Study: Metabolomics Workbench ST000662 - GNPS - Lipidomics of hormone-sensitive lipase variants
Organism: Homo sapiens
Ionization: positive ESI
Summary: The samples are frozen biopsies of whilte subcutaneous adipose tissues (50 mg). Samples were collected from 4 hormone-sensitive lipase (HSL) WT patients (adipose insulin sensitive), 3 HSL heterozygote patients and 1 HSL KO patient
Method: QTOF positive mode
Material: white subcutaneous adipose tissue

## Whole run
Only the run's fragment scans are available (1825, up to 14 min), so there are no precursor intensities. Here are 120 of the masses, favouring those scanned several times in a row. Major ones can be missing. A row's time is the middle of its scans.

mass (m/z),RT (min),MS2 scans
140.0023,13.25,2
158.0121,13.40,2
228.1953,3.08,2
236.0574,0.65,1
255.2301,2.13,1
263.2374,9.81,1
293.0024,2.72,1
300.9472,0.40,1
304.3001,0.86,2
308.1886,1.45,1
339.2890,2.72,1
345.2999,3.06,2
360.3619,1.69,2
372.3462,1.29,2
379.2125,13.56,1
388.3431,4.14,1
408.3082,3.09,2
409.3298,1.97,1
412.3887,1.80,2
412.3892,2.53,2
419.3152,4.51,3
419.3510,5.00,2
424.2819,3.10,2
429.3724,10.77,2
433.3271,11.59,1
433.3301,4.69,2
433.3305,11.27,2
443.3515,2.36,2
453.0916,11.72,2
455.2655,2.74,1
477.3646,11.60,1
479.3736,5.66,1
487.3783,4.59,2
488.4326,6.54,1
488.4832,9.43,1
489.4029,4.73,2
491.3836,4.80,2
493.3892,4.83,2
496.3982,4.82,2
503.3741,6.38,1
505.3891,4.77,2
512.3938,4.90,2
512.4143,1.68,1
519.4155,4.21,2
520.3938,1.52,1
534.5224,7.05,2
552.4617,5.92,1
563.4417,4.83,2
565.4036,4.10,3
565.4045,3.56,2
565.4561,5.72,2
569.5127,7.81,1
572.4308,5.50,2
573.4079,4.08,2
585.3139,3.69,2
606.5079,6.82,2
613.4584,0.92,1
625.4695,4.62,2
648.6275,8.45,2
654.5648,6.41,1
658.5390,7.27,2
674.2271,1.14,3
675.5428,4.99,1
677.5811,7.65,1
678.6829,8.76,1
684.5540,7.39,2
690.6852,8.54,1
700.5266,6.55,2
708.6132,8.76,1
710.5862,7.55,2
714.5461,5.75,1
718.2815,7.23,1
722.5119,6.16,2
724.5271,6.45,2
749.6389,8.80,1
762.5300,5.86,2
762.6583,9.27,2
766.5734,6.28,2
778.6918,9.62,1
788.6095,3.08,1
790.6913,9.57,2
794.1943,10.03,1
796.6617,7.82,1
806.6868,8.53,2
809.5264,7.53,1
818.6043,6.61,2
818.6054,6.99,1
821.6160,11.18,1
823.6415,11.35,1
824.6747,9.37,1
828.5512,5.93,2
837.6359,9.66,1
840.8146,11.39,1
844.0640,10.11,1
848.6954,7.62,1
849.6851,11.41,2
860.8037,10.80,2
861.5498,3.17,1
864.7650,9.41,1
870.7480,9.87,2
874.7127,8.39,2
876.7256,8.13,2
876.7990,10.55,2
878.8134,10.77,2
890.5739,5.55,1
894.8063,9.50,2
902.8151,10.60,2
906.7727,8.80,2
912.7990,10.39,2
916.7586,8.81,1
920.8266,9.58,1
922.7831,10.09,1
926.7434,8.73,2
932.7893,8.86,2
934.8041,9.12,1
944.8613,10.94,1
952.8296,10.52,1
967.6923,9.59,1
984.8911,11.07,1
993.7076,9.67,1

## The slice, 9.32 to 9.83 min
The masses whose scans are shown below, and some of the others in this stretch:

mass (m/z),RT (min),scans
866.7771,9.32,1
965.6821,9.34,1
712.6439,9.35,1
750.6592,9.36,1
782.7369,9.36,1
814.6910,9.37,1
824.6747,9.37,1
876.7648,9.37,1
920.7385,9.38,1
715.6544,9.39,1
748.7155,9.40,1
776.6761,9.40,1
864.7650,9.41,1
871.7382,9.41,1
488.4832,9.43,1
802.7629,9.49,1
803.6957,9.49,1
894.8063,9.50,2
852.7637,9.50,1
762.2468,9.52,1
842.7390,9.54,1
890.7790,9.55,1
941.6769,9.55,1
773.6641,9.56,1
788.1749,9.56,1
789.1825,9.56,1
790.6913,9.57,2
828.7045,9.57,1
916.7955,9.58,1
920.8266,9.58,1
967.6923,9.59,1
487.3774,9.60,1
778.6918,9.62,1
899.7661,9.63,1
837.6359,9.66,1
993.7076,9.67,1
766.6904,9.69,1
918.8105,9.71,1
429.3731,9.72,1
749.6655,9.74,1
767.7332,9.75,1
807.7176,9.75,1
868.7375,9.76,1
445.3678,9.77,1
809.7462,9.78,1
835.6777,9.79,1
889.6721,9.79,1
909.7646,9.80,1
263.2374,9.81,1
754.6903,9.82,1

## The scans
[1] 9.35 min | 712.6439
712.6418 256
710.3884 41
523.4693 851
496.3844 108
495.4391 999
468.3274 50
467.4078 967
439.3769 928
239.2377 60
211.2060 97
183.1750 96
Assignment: Lipid: TG 40:0 (C43H82O6, [M+NH4]+). Sum composition; the individual chains are not resolved.
Peaks: 712.6418 C43H86NO6+ (precursor) | 495.4391 C31H59O4+ | 467.4078 C29H55O4+ | 439.3769 C27H51O4+ | 239.2377 C16H31O+ | 211.2060 C14H27O+ | 183.1750 C12H23O+

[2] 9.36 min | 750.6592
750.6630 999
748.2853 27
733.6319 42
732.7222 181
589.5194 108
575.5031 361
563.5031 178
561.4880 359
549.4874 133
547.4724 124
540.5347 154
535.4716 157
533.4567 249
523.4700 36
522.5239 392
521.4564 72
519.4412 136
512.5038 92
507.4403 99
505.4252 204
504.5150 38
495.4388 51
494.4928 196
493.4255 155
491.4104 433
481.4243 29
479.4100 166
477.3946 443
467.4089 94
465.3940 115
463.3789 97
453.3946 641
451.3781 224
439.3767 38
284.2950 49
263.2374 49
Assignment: Composition C46H88NO6+; not identified further. Estimated probability 0.99.
Peaks: 750.6630 C46H88NO6+ (precursor) | 733.6319 C46H85O6+ (loss of NH3) | 589.5194 C38H69O4+ | 575.5031 C37H67O4+ | 563.5031 C36H67O4+ | 561.4880 C36H65O4+ | 549.4874 C35H65O4+ | 547.4724 C35H63O4+ | 540.5347 C34H70NO3+ | 535.4716 C34H63O4+ | 533.4567 C34H61O4+ | 523.4700 C33H63O4+ | 522.5239 C34H68NO2+ | 521.4564 C33H61O4+ | 519.4412 C33H59O4+ | 512.5038 C32H66NO3+ | 507.4403 C32H59O4+ | 505.4252 C32H57O4+ | 504.5150 C34H66NO+ | 495.4388 C31H59O4+ | 494.4928 C32H64NO2+ | 493.4255 C31H57O4+ | 491.4104 C31H55O4+ | 481.4243 C30H57O4+ | 479.4100 C30H55O4+ | 477.3946 C30H53O4+ | 467.4089 C29H55O4+ | 465.3940 C29H53O4+ | 463.3789 C29H51O4+ | 453.3946 C28H53O4+ | 451.3781 C28H51O4+ | 439.3767 C27H51O4+ | 284.2950 C18H38NO+ | 263.2374 C18H31O+

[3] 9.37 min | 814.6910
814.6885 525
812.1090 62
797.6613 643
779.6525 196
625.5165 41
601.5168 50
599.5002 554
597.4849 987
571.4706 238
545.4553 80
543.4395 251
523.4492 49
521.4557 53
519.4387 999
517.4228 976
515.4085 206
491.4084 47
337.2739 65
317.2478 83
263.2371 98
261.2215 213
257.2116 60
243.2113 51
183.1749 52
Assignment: [M+NH4]+ of TG 48:5, C51H88O6 (rule-based lipid annotation). Only the total of carbons and double bonds is known.
Peaks: 814.6885 C51H92NO6+ (precursor) | 797.6613 C51H89O6+ (loss of NH3) | 779.6525 C51H87O5+ (loss of H2O + NH3) | 625.5165 C41H69O4+ | 601.5168 C39H69O4+ | 597.4849 C39H65O4+ | 571.4706 C37H63O4+ | 545.4553 C35H61O4+ | 543.4395 C35H59O4+ | 523.4492 C36H59O2+ | 521.4557 C33H61O4+ | 519.4387 C33H59O4+ | 517.4228 C33H57O4+ | 515.4085 C33H55O4+ | 491.4084 C31H55O4+ | 337.2739 C21H37O3+ | 317.2478 C21H33O2+ | 263.2371 C18H31O+ | 261.2215 C18H29O+ | 257.2116 C15H29O3+ | 243.2113 C18H27+ | 183.1749 C12H23O+

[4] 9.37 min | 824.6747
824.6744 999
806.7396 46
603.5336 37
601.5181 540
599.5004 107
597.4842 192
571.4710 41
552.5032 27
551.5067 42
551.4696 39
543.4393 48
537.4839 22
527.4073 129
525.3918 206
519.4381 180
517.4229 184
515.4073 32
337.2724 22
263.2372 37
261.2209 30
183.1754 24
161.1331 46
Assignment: Level 3: TG 49:7 | C52H86O6 | [M+NH4]+. Only the total of carbons and double bonds is known.
Peaks: 824.6744 C52H90NO6+ (precursor) | 603.5336 C39H71O4+ | 601.5181 C39H69O4+ | 599.5004 C39H67O4+ | 571.4710 C37H63O4+ | 552.5032 C34H66NO4+ | 551.4696 C34H63O5+ | 543.4393 C35H59O4+ | 527.4073 C34H55O4+ | 525.3918 C34H53O4+ | 519.4381 C33H59O4+ | 517.4229 C33H57O4+ | 515.4073 C33H55O4+ | 337.2724 C21H37O3+ | 263.2372 C18H31O+ | 261.2209 C18H29O+ | 183.1754 C12H23O+ | 161.1331 C12H17+

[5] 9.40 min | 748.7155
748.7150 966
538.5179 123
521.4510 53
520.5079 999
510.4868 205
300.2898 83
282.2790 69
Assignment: Ranked ion formulas (unconfirmed): C48H94NO4+, score 0.83. If C48H94NO4+: fragment formulas: 538.5179 C34H68NO3+, 520.5079 C34H66NO2+, 510.4868 C32H64NO3+, 300.2898 C18H38NO2+, 282.2790 C18H36NO+. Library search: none.

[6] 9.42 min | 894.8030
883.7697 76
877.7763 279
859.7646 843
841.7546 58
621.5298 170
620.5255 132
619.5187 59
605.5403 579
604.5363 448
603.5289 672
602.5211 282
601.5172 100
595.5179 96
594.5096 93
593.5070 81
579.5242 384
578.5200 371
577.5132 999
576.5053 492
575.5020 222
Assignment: Composition C55H106NO7+; not identified further. The selected precursor is its M+2 isotope peak.

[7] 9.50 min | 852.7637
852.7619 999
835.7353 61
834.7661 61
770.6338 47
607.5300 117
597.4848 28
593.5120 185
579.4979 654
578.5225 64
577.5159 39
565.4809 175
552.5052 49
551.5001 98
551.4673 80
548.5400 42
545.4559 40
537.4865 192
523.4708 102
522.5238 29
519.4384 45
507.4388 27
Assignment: Ion formula probably C52H102NO7+.
Peaks: 852.7619 C52H102NO7+ (precursor) | 835.7353 C52H99O7+ (loss of NH3) | 607.5300 C38H71O5+ | 593.5120 C37H69O5+ | 579.4979 C36H67O5+ | 565.4809 C35H65O5+ | 551.4673 C34H63O5+ | 548.5400 C36H70NO2+ | 537.4865 C34H65O4+ | 523.4708 C33H63O4+ | 522.5238 C34H68NO2+ | 507.4388 C32H59O4+

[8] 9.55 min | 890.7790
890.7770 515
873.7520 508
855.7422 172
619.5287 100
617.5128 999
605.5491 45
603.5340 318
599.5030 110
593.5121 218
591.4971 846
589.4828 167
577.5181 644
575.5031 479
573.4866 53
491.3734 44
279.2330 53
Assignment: Ion formula probably C55H104NO7+.
Peaks: 890.7770 C55H104NO7+ (precursor) | 873.7520 C55H101O7+ (loss of NH3) | 855.7422 C55H99O6+ (loss of H2O + NH3) | 619.5287 C39H71O5+ | 617.5128 C39H69O5+ | 605.5491 C39H73O4+ | 603.5340 C39H71O4+ | 593.5121 C37H69O5+ | 591.4971 C37H67O5+ | 589.4828 C37H65O5+ | 577.5181 C37H69O4+ | 575.5031 C37H67O4+ | 573.4866 C37H65O4+ | 491.3734 C30H51O5+ | 279.2330 C18H31O2+

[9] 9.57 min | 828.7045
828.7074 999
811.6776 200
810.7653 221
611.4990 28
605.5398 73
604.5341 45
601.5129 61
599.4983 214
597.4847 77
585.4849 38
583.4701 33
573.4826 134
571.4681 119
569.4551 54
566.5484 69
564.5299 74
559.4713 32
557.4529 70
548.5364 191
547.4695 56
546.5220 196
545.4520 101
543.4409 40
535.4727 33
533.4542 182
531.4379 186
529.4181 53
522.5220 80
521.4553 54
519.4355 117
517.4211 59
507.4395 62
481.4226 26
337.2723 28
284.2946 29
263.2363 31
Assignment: Composition C52H94NO6+; not identified further. A better scan would help confirm this.

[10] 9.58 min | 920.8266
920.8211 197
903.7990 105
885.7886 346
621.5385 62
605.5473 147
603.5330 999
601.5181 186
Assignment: Ion formula probably C57H110NO7+.
Peaks: 920.8211 C57H110NO7+ (precursor) | 903.7990 C57H107O7+ (loss of NH3) | 885.7886 C57H105O6+ (loss of H2O + NH3) | 605.5473 C39H73O4+ | 603.5330 C39H71O4+

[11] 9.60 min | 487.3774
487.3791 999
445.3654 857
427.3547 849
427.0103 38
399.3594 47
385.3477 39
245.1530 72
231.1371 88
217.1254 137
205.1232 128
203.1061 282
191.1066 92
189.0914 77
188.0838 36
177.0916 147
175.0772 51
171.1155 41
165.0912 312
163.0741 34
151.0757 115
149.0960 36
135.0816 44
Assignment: Composition C31H51O4+; not identified further. Estimated probability 1.00. Likely class: Prenol lipids.
Peaks: 487.3791 C31H51O4+ (precursor) | 445.3654 C29H49O3+ (loss of C2H2O) | 385.3477 C27H45O+ | 245.1530 C16H21O2+ | 231.1371 C15H19O2+ | 205.1232 C13H17O2+ | 203.1061 C13H15O2+ | 191.1066 C12H15O2+ | 189.0914 C12H13O2+ | 177.0916 C11H13O2+ | 165.0912 C10H13O2+ | 151.0757 C9H11O2+ | 149.0960 C10H13O+ | 135.0816 C9H11O+

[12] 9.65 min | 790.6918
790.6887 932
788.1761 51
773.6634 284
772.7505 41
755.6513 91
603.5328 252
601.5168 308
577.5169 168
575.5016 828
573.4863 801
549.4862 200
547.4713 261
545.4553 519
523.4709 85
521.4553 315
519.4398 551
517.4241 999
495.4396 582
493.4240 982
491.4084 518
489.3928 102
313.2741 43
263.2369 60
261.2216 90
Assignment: [M+NH4]+ of TG 46:3, C49H88O6 (rule-based lipid annotation). Only the total of carbons and double bonds is known.
Peaks: 790.6887 C49H92NO6+ (precursor) | 773.6634 C49H89O6+ (loss of NH3) | 755.6513 C49H87O5+ (loss of H2O + NH3) | 603.5328 C39H71O4+ | 601.5168 C39H69O4+ | 577.5169 C37H69O4+ | 575.5016 C37H67O4+ | 573.4863 C37H65O4+ | 549.4862 C35H65O4+ | 547.4713 C35H63O4+ | 545.4553 C35H61O4+ | 523.4709 C33H63O4+ | 521.4553 C33H61O4+ | 519.4398 C33H59O4+ | 517.4241 C33H57O4+ | 495.4396 C31H59O4+ | 493.4240 C31H57O4+ | 491.4084 C31H55O4+ | 489.3928 C31H53O4+ | 313.2741 C19H37O3+ | 263.2369 C18H31O+ | 261.2216 C18H29O+

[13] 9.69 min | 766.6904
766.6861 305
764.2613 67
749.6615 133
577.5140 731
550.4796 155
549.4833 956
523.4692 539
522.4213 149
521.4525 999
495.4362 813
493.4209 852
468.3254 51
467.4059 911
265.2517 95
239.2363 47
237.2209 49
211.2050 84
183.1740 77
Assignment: Lipid: TG 44:1 (C47H88O6, [M+NH4]+). Only the total of carbons and double bonds is known.
Peaks: 766.6861 C47H92NO6+ (precursor) | 749.6615 C47H89O6+ (loss of NH3) | 265.2517 C18H33O+ | 239.2363 C16H31O+ | 237.2209 C16H29O+ | 211.2050 C14H27O+ | 183.1740 C12H23O+

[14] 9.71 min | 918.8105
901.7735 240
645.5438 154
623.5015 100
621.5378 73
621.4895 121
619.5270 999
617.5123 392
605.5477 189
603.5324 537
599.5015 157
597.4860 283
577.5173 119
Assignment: Ion formula probably C57H108NO7+.
Peaks: 645.5438 C41H73O5+ | 619.5270 C39H71O5+ | 617.5123 C39H69O5+ | 605.5477 C39H73O4+ | 603.5324 C39H71O4+ | 577.5173 C37H69O4+

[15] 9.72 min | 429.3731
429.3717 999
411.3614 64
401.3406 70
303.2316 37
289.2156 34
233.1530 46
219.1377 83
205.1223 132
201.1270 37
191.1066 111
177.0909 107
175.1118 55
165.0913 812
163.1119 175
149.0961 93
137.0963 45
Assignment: Composition C29H49O2+; not identified further. Estimated probability 0.99. Likely class: Prenol lipids.
Peaks: 429.3717 C29H49O2+ (precursor) | 411.3614 C29H47O+ (loss of H2O) | 401.3406 C27H45O2+ (loss of C2H4) | 303.2316 C20H31O2+ | 289.2156 C19H29O2+ | 233.1530 C15H21O2+ | 219.1377 C14H19O2+ | 205.1223 C13H17O2+ | 201.1270 C14H17O+ | 191.1066 C12H15O2+ | 177.0909 C11H13O2+ | 175.1118 C12H15O+ | 165.0913 C10H13O2+ | 163.1119 C11H15O+ | 149.0961 C10H13O+ | 137.0963 C9H13O+

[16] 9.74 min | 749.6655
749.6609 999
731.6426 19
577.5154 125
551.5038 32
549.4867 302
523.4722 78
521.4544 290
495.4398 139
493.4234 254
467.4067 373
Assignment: Appears at about the same time as scan 13, and together they fit one molecule, C47H88O6, as [M+NH4]+ there and [M+H]+ here. The ion is then C47H89O6+.
Peaks: 749.6609 C47H89O6+ (precursor) | 551.5038 C35H67O4+ | 549.4867 C35H65O4+ | 523.4722 C33H63O4+ | 521.4544 C33H61O4+ | 495.4398 C31H59O4+ | 493.4234 C31H57O4+

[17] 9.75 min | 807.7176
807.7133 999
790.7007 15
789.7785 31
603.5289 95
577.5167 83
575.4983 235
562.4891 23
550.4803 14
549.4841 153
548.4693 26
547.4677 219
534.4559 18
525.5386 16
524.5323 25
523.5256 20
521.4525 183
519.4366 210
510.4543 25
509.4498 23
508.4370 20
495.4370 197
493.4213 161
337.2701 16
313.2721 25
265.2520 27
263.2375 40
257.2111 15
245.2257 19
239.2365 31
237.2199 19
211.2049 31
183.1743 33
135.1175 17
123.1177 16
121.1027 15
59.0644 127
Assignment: By mass alone: 135.1175 C10H15+, 123.1177 C9H15+. Formula: undetermined. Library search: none.

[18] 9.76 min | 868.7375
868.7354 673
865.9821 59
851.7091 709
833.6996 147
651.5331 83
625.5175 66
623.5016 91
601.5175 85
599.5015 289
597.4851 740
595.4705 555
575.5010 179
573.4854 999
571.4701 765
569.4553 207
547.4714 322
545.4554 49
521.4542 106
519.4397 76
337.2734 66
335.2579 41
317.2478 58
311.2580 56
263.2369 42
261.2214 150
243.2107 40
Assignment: Lipid: TG 52:6 (C55H94O6, [M+NH4]+). Sum composition; the individual chains are not resolved.
Peaks: 868.7354 C55H98NO6+ (precursor) | 851.7091 C55H95O6+ (loss of NH3) | 833.6996 C55H93O5+ (loss of H2O + NH3) | 651.5331 C43H71O4+ | 625.5175 C41H69O4+ | 623.5016 C41H67O4+ | 601.5175 C39H69O4+ | 599.5015 C39H67O4+ | 597.4851 C39H65O4+ | 595.4705 C39H63O4+ | 575.5010 C37H67O4+ | 573.4854 C37H65O4+ | 571.4701 C37H63O4+ | 569.4553 C37H61O4+ | 547.4714 C35H63O4+ | 545.4554 C35H61O4+ | 521.4542 C33H61O4+ | 519.4397 C33H59O4+ | 337.2734 C21H37O3+ | 335.2579 C21H35O3+ | 317.2478 C21H33O2+ | 311.2580 C19H35O3+ | 263.2369 C18H31O+ | 261.2214 C18H29O+ | 243.2107 C18H27+

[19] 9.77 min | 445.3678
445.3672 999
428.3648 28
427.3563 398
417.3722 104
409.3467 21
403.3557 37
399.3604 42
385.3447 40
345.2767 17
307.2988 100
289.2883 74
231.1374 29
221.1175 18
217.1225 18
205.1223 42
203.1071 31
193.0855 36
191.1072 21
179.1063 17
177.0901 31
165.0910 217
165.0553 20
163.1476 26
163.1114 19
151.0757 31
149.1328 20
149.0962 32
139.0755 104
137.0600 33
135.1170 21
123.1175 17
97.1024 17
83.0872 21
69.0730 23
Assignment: Composition C29H49O3+; not identified further. Estimated probability 0.98.
Peaks: 445.3672 C29H49O3+ (precursor) | 427.3563 C29H47O2+ (loss of H2O) | 417.3722 C28H49O2+ (loss of CO) | 409.3467 C29H45O+ (loss of 2 H2O) | 403.3557 C27H47O2+ (loss of C2H2O) | 399.3604 C28H47O+ (loss of CH2O2) | 385.3447 C27H45O+ (loss of C2H4O2) | 307.2988 C21H39O+ | 289.2883 C21H37+ | 231.1374 C15H19O2+ | 221.1175 C13H17O3+ | 217.1225 C14H17O2+ | 205.1223 C13H17O2+ | 203.1071 C13H15O2+ | 193.0855 C11H13O3+ | 191.1072 C12H15O2+ | 179.1063 C11H15O2+ | 177.0901 C11H13O2+ | 165.0910 C10H13O2+ | 165.0553 C9H9O3+ | 163.1476 C12H19+ | 163.1114 C11H15O+ | 151.0757 C9H11O2+ | 149.1328 C11H17+ | 149.0962 C10H13O+ | 139.0755 C8H11O2+ | 137.0600 C8H9O2+ | 135.1170 C10H15+ | 123.1175 C9H15+ | 97.1024 C7H13+

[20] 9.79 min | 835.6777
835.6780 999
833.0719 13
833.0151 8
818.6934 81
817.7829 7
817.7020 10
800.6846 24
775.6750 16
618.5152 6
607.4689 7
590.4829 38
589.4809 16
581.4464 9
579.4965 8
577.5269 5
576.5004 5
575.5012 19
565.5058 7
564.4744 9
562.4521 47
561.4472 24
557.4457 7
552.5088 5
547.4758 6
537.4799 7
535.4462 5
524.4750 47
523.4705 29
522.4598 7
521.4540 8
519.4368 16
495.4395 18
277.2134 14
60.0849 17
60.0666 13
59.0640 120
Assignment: Composition C52H92NaO6+; not identified further. Another ion of the same compound would help confirm this.

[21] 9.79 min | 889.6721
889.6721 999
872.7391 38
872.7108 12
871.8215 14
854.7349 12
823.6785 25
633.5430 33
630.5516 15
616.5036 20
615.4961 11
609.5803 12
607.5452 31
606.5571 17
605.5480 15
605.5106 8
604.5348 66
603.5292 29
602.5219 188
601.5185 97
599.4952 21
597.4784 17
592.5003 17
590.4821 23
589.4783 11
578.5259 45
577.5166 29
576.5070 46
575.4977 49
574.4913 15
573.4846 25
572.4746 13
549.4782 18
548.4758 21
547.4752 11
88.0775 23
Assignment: Comes out with scan 18, and together they fit one molecule, C55H94O6, as [M+NH4]+ there and [M+K]+ here. The ion is then C55H94KO6+.
Peaks: 889.6721 C55H94KO6+ (precursor) | 633.5430 C40H73O5+ | 616.5036 C39H68O5+• | 615.4961 C39H67O5+ | 609.5803 C39H77O4+ | 605.5480 C39H73O4+ | 605.5106 C40H70KO+ | 604.5348 C41H73K+• | 603.5292 C41H72K+ | 602.5219 C41H71K+• | 601.5185 C39H69O4+ | 599.4952 C41H68K+ | 597.4784 C41H66K+ | 590.4821 C39H67KO+• | 589.4783 C39H66KO+ | 577.5166 C37H69O4+ | 576.5070 C39H69K+• | 575.4977 C39H68K+ | 549.4782 C37H66K+ | 548.4758 C37H65K+• | 547.4752 C35H63O4+

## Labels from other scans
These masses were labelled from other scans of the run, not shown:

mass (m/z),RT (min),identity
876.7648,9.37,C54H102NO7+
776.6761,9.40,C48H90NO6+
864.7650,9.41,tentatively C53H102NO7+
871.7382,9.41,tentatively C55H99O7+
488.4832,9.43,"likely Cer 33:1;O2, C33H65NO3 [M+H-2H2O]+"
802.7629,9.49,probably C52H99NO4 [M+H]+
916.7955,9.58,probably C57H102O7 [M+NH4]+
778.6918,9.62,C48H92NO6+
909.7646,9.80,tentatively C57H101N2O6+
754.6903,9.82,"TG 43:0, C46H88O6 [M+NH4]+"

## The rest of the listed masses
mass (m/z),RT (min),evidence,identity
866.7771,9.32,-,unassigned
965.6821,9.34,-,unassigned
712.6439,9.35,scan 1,"TG 40:0, C43H82O6 [M+NH4]+"
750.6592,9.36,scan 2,C46H88NO6+
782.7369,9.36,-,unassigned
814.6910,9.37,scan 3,"TG 48:5, C51H88O6 [M+NH4]+"
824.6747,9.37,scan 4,"TG 49:7, C52H86O6 [M+NH4]+"
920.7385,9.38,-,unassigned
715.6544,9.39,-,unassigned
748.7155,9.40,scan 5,unassigned
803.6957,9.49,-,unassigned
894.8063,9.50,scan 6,perhaps an isotope peak of C55H106NO7+
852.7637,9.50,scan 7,tentatively C52H102NO7+
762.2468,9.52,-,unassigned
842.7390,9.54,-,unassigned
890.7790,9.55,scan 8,tentatively C55H104NO7+
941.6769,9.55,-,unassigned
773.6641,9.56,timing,probably [M+H]+ of the molecule that gives 790.6913 (TG 46:3)
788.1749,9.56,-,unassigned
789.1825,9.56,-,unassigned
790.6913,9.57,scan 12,"TG 46:3, C49H88O6 [M+NH4]+"
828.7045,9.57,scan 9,probably C52H94NO6+
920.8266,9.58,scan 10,tentatively C57H110NO7+
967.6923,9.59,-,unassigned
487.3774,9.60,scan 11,C31H51O4+
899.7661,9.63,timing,probably [M+H]+ of the molecule that gives 916.7955 (C57H102O7)
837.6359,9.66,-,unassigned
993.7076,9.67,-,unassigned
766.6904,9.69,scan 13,"TG 44:1, C47H88O6 [M+NH4]+"
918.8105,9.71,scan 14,tentatively C57H108NO7+
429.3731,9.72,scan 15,C29H49O2+
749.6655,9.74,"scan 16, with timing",probably [M+H]+ of the molecule that gives 766.6904 (TG 44:1)
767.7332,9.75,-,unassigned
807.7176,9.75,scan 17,unassigned
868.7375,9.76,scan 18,"TG 52:6, C55H94O6 [M+NH4]+"
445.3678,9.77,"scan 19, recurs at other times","C29H49O3+ (perhaps background, or a peak's tail)"
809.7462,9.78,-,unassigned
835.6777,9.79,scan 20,probably C52H92NaO6+
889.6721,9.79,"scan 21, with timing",probably [M+K]+ of the molecule that gives 868.7375 (TG 52:6)
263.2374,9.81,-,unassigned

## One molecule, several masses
- At 9.57 min, 2 masses probably come from one molecule, TG 46:3 (C49H88O6): 790.6913 [M+NH4]+ and 773.6641 [M+H]+.
- At 9.58 min, 2 masses probably come from one molecule, C57H102O7: 916.7955 [M+NH4]+ and 899.7661 [M+H]+.
- At 9.69 min, 2 masses probably come from one molecule, TG 44:1 (C47H88O6): 766.6904 [M+NH4]+ and 749.6655 [M+H]+.
- At 9.76 min, 2 masses probably come from one molecule, TG 52:6 (C55H94O6): 868.7375 [M+NH4]+ and 889.6721 [M+K]+.